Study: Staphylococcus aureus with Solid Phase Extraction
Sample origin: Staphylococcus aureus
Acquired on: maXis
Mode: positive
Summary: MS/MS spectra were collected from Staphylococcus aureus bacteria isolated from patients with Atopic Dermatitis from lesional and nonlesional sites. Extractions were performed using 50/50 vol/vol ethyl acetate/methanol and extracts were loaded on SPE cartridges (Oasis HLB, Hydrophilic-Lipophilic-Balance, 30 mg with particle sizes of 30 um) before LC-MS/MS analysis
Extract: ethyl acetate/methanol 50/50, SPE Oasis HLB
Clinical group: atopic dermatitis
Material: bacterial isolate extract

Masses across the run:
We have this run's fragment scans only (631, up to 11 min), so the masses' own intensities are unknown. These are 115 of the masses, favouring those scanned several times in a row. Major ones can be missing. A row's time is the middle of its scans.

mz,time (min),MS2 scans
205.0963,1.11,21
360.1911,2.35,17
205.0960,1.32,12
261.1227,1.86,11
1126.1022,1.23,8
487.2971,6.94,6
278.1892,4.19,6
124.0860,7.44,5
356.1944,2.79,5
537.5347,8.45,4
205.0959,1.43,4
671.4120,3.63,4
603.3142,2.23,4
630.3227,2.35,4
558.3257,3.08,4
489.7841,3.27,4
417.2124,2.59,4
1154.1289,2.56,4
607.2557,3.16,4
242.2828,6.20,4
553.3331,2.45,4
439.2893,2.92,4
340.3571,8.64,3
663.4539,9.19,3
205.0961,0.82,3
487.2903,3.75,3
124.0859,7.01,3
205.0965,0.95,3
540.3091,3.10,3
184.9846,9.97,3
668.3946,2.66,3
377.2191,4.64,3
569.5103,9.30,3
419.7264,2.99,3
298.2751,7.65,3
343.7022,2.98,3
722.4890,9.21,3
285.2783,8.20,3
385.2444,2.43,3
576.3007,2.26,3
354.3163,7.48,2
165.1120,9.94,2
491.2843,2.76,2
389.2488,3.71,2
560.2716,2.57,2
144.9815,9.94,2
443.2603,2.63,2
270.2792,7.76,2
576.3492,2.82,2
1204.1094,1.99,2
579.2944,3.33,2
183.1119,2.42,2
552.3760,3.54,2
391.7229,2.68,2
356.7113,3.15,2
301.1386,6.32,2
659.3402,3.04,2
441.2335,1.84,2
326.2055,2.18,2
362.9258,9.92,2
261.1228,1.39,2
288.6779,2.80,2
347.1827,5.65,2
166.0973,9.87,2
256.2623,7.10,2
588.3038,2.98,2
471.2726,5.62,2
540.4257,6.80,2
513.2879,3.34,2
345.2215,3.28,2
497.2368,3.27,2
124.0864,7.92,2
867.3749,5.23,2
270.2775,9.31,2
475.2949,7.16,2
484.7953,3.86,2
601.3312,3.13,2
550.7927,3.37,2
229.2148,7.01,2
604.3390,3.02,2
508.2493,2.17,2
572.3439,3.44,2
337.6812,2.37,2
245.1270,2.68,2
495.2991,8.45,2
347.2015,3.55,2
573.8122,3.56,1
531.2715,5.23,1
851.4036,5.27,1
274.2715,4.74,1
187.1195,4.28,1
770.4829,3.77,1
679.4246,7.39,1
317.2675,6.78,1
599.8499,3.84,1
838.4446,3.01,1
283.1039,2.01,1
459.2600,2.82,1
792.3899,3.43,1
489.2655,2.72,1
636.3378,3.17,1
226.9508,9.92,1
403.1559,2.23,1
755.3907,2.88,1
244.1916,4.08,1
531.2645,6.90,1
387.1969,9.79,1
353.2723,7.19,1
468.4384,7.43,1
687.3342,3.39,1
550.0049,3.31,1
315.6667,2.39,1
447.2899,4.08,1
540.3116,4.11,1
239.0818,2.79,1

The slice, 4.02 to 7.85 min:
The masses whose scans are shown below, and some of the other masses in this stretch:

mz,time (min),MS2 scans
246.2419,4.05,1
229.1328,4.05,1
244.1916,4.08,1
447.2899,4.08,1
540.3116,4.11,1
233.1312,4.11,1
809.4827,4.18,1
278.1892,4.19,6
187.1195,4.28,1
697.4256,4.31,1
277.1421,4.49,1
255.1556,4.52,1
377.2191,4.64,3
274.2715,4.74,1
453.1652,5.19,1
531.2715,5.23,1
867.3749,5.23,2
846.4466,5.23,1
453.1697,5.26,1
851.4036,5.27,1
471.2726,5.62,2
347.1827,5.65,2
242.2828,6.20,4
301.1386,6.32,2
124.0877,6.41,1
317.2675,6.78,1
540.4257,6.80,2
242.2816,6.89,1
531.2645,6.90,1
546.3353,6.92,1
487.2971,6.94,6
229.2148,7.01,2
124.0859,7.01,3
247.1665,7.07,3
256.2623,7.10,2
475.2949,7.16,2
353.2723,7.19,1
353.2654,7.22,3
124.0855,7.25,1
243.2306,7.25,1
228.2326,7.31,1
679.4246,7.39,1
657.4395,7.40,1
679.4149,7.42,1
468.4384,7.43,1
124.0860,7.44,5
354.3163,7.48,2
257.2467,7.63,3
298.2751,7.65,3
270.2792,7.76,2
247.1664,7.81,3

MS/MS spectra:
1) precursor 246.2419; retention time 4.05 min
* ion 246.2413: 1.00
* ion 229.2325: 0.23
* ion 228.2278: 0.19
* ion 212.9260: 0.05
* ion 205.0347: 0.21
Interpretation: Tentative composition C14H32NO2+. This scan alone may not settle the call.

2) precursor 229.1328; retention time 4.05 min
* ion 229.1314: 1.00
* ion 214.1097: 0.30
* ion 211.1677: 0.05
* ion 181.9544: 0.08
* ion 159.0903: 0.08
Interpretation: Ion C14H17N2O+, likely [M+H]+ of C14H16N2O; structure open.
Structure candidates for C14H16N2O [M+H]+, most likely first: 7-methoxy-1,2,3,4-tetrahydroacridin-9-amine, COc1ccc2nc3c(c(N)c2c1)CCCC3: 37%; 6-methoxy-1,2,3,4-tetrahydroacridin-9-amine, COc1ccc2c(N)c3c(nc2c1)CCCC3: 4%; none of these: 59%
Peak assignments: 159.0903 C10H11N2+; 229.1314 C14H17N2O+ (precursor)

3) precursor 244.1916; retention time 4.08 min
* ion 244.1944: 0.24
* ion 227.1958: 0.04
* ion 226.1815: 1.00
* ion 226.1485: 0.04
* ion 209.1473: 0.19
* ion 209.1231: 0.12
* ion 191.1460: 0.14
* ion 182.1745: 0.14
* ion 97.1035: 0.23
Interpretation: Tentative composition C13H26NO3+.
Structure candidates for C13H25NO3 [M+H]+, most likely first: 3-(decylamino)-3-oxopropanoic acid, CCCCCCCCCCNC(=O)CC(=O)O: 20%; none of these: 80%
Peak assignments: 226.1815 C13H24NO2+

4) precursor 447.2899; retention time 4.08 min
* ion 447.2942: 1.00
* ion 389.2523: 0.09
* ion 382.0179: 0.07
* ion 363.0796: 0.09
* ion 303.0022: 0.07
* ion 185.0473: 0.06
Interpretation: Tentative composition C21H44NaO8+. This ion alone may not settle the call.

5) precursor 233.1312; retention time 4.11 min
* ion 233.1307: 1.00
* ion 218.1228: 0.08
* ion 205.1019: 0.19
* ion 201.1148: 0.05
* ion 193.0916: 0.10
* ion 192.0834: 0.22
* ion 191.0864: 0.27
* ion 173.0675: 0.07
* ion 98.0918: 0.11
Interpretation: Composition C18H17+; not identified further. This scan alone may not settle the call.

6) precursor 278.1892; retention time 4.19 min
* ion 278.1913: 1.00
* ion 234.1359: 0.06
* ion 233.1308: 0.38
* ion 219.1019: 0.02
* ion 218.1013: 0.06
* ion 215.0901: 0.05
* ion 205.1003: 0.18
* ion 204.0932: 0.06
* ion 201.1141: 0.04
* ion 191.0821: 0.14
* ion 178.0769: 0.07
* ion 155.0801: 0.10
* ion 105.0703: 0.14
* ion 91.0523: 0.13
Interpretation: Composition C20H24N+; not identified further.
Peak assignments: 91.0523 C7H7+; 105.0703 C8H9+; 205.1003 C16H13+; 233.1308 C18H17+; 278.1913 C20H24N+ (precursor)

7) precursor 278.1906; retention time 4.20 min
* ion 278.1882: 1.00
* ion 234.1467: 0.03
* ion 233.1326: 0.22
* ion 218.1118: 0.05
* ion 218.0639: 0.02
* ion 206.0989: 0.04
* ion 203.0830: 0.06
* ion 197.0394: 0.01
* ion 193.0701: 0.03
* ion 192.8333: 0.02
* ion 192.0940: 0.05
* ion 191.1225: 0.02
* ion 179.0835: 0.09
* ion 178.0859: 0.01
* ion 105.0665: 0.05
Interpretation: Composition C20H24N+; not identified further.
Peak assignments: 179.0835 C14H11+; 233.1326 C18H17+; 278.1882 C20H24N+ (precursor)

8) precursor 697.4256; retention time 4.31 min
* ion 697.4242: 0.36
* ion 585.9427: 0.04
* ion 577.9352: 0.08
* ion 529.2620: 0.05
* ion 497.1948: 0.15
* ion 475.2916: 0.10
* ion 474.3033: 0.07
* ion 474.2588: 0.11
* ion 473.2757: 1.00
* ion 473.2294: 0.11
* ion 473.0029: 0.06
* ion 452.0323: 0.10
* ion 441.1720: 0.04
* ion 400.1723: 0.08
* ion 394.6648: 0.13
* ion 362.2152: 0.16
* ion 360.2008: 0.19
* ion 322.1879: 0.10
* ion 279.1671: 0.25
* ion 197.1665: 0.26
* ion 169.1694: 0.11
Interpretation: Ion C37H57N6O7+, likely [M+H]+ of C37H56N6O7; structure open. This scan alone may not settle the call.
Peak assignments: 169.1694 C10H21N2+; 400.1723 C22H26NO6+; 473.2294 C25H33N2O7+; 529.2620 C27H37N4O7+; 697.4242 C37H57N6O7+ (precursor)

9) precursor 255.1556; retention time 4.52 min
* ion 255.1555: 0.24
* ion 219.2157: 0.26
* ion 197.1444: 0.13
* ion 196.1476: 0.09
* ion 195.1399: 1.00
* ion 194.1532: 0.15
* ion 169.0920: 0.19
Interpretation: Composition C12H24NaO4+; not identified further. This scan alone may not settle the call.

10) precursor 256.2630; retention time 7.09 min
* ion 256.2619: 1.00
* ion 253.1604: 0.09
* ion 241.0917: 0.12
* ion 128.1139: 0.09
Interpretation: Tentative composition C16H34NO+. This scan alone may not settle the call.

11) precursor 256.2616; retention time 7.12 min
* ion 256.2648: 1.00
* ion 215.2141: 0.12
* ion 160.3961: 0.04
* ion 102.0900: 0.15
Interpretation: Tentative composition C16H34NO+. This scan alone may not settle the call.

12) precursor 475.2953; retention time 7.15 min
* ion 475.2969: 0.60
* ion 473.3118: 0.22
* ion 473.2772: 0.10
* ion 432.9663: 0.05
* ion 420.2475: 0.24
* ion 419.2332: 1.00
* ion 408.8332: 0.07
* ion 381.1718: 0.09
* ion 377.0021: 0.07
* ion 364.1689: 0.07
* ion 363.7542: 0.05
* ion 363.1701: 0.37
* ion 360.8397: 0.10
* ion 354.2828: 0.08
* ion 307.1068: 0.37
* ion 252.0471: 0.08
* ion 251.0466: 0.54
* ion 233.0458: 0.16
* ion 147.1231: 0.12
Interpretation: [M+H]+ of C28H43O4P; best candidate, uncertain: bis(2,4-ditert-butylphenyl) hydrogen phosphate, CC(C)(C)c1ccc(OP(=O)(O)Oc2ccc(C(C)(C)C)cc2C(C)(C)C)c(C(C)(C)C)c1. This scan alone may not settle the call.
Structure candidates for C28H43O4P [M+H]+, most likely first: bis(2,4-ditert-butylphenyl) hydrogen phosphate, CC(C)(C)c1ccc(OP(=O)(O)Oc2ccc(C(C)(C)C)cc2C(C)(C)C)c(C(C)(C)C)c1: 53%; bis(3,5-ditert-butylphenyl) hydrogen phosphate, CC(C)(C)c1cc(OP(=O)(O)Oc2cc(C(C)(C)C)cc(C(C)(C)C)c2)cc(C(C)(C)C)c1: 3%; none of these: 44%
Peak assignments: 307.1068 C16H20O4P+; 363.1701 C20H28O4P+; 419.2332 C24H36O4P+; 475.2969 C28H44O4P+ (precursor)

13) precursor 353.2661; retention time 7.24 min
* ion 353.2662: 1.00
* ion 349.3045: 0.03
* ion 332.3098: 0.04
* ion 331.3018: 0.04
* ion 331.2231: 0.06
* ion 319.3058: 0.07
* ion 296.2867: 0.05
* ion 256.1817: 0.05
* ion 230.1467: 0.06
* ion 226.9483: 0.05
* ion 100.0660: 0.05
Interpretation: Composition C19H38NaO4+; not identified further. This ion alone may not settle the call.

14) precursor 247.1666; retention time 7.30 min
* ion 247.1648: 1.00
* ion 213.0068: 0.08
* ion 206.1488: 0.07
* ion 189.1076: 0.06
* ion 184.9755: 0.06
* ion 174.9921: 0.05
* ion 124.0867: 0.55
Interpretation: Composition C12H19N6+; not identified further. This scan alone may not settle the call.
Peak assignments: 124.0867 C6H10N3+; 247.1648 C12H19N6+ (precursor)

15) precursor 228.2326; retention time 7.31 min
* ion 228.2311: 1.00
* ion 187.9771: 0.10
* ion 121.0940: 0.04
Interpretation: Tentative composition C14H30NO+. This scan alone may not settle the call.

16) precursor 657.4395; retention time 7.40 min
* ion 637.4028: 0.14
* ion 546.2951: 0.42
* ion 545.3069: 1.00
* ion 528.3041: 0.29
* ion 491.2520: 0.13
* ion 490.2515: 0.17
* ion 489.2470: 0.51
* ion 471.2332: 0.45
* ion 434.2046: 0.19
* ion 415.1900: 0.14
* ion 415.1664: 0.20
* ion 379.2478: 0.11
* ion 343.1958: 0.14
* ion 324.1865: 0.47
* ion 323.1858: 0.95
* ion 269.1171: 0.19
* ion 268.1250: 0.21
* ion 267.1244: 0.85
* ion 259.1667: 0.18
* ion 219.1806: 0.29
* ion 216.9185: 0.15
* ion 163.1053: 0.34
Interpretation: [M+H]+ of C39H60O8; best candidate, uncertain: CC(C)(C)c1cc(CCC(=O)OCC(CO)(CO)COC(=O)CCc2cc(C(C)(C)C)c(O)c(C(C)(C)C)c2)cc(C(C)(C)C)c1O. This scan alone may not settle the call.
Structure candidates for C39H60O8 [M+H]+, most likely first: CC(C)(C)c1cc(CCC(=O)OCC(CO)(CO)COC(=O)CCc2cc(C(C)(C)C)c(O)c(C(C)(C)C)c2)cc(C(C)(C)C)c1O: 50%; CC(C)(C)c1cc(CCC(=O)OCC(C)(COC(=O)CCc2cc(C(C)(C)C)c(O)c(C(C)(C)C)c2)C(O)O)cc(C(C)(C)C)c1O: 3%; none of these: 47%
Peak assignments: 259.1667 C17H23O2+; 267.1244 C14H19O5+; 269.1171 C17H17O3+; 323.1858 C18H27O5+; 379.2478 C22H35O5+; 471.2332 C27H35O7+; 489.2470 C27H37O8+; 545.3069 C31H45O8+

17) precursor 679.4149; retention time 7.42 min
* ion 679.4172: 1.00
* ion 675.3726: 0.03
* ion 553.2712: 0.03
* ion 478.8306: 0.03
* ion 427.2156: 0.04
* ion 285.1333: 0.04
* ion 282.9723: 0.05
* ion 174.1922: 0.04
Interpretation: Tentative composition C39H60NaO8+. This ion alone may not settle the call.

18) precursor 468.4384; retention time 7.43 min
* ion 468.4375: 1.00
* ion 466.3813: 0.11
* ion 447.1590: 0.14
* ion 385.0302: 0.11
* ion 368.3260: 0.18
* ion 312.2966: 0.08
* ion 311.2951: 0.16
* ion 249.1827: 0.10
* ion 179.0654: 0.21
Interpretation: Tentative composition C29H58NO3+. This scan alone may not settle the call.

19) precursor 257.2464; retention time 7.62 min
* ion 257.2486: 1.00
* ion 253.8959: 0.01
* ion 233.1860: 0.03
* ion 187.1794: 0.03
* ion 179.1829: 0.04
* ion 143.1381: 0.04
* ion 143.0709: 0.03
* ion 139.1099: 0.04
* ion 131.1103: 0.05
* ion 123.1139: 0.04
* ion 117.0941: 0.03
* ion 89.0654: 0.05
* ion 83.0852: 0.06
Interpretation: Tentative composition C16H33O2+.

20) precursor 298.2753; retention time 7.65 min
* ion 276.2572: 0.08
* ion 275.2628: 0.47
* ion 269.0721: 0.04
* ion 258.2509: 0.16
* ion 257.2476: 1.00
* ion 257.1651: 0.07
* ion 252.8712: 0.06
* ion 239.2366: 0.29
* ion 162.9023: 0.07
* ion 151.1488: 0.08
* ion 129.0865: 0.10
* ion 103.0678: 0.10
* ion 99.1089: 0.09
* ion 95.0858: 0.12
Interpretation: Composition C18H36NO2+; not identified further. This scan alone may not settle the call.
Peak assignments: 95.0858 C7H11+; 151.1488 C11H19+; 239.2366 C16H31O+; 257.2476 C16H33O2+

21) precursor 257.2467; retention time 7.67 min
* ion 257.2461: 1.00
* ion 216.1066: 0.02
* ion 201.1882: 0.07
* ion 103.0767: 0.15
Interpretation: Composition C16H33O2+; not identified further.
Structure candidates for C16H32O2 [M+H]+, most likely first: 9-methyldecyl pentanoate, CCCCC(=O)OCCCCCCCCC(C)C: 28%; undecyl pentanoate, CCCCCCCCCCCOC(=O)CCCC: 11%; Butyl laurate, CCCCCCCCCCCC(=O)OCCCC: 8%; undecyl 3-methylbutanoate, CCCCCCCCCCCOC(=O)CC(C)C: 4%; none of these: 49%
Peak assignments: 103.0767 C5H11O2+; 257.2461 C16H33O2+ (precursor)

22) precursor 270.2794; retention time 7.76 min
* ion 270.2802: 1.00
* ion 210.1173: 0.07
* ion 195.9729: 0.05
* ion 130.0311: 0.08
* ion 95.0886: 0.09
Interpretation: Tentative composition C17H36NO+. This scan alone may not settle the call.

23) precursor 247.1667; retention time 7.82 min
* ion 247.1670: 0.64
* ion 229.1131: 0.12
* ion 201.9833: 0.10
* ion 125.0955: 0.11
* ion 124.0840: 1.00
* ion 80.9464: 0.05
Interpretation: Composition C12H19N6+; not identified further. This scan alone may not settle the call. Some main peaks are unassigned, so the spectrum may be mixed.

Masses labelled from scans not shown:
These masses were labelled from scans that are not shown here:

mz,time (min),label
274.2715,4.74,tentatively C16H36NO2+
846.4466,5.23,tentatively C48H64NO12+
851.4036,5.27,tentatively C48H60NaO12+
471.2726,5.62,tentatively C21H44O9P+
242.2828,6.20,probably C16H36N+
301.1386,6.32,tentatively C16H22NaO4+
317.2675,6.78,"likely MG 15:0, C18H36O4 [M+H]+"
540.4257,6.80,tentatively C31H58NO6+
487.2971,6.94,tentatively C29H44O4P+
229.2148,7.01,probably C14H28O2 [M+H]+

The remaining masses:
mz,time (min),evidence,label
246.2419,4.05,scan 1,tentatively C14H32NO2+
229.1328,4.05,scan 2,probably C14H16N2O [M+H]+
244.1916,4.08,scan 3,tentatively C13H26NO3+
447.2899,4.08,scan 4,tentatively C21H44NaO8+
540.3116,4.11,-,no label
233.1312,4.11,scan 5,probably C18H17+
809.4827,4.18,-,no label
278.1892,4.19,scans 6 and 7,C20H24N+
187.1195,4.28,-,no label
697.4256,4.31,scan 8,probably C37H56N6O7 [M+H]+
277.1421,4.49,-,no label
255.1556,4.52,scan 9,probably C12H24NaO4+
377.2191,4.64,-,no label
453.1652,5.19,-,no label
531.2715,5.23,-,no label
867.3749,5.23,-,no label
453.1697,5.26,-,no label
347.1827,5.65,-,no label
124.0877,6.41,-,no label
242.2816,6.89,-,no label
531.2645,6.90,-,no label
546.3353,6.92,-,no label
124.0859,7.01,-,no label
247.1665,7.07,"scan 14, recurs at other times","probably C12H19N6+ (perhaps background, or a peak's tail)"
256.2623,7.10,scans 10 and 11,tentatively C16H34NO+
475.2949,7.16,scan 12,"tentatively bis(2,4-ditert-butylphenyl) hydrogen phosphate, C28H43O4P [M+H]+, usually a lab contaminant"
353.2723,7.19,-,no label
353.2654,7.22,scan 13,probably C19H38NaO4+
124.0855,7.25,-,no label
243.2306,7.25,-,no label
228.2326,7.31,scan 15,tentatively C14H30NO+
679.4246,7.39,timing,"probably [M+Na]+ of the molecule that gives 657.4395 (C39H60O8), usually a lab contaminant"
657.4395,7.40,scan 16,"tentatively CC(C)(C)c1cc(CCC(=O)OCC(CO)(CO)COC(=O)CCc2cc(C(C)(C)C)c(O)c(C(C)(C)C)c2)cc(C(C)(C)C)c1O, C39H60O8 [M+H]+, usually a lab contaminant"
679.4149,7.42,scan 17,tentatively C39H60NaO8+
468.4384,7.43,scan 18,tentatively C29H58NO3+
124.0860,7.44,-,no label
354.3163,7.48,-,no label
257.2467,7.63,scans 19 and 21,tentatively C16H33O2+
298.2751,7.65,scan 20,probably C18H36NO2+
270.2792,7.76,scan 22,tentatively C17H36NO+
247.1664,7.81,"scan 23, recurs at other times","probably C12H19N6+ (the spectrum may be mixed) (perhaps background, or a peak's tail)"

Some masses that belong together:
- At 7.40 min, 2 masses probably come from one molecule, tentatively CC(C)(C)c1cc(CCC(=O)OCC(CO)(CO)COC(=O)CCc2cc(C(C)(C)C)c(O)c(C(C)(C)C)c2)cc(C(C)(C)C)c1O (C39H60O8), usually a lab contaminant: 657.4395 [M+H]+ and 679.4246 [M+Na]+.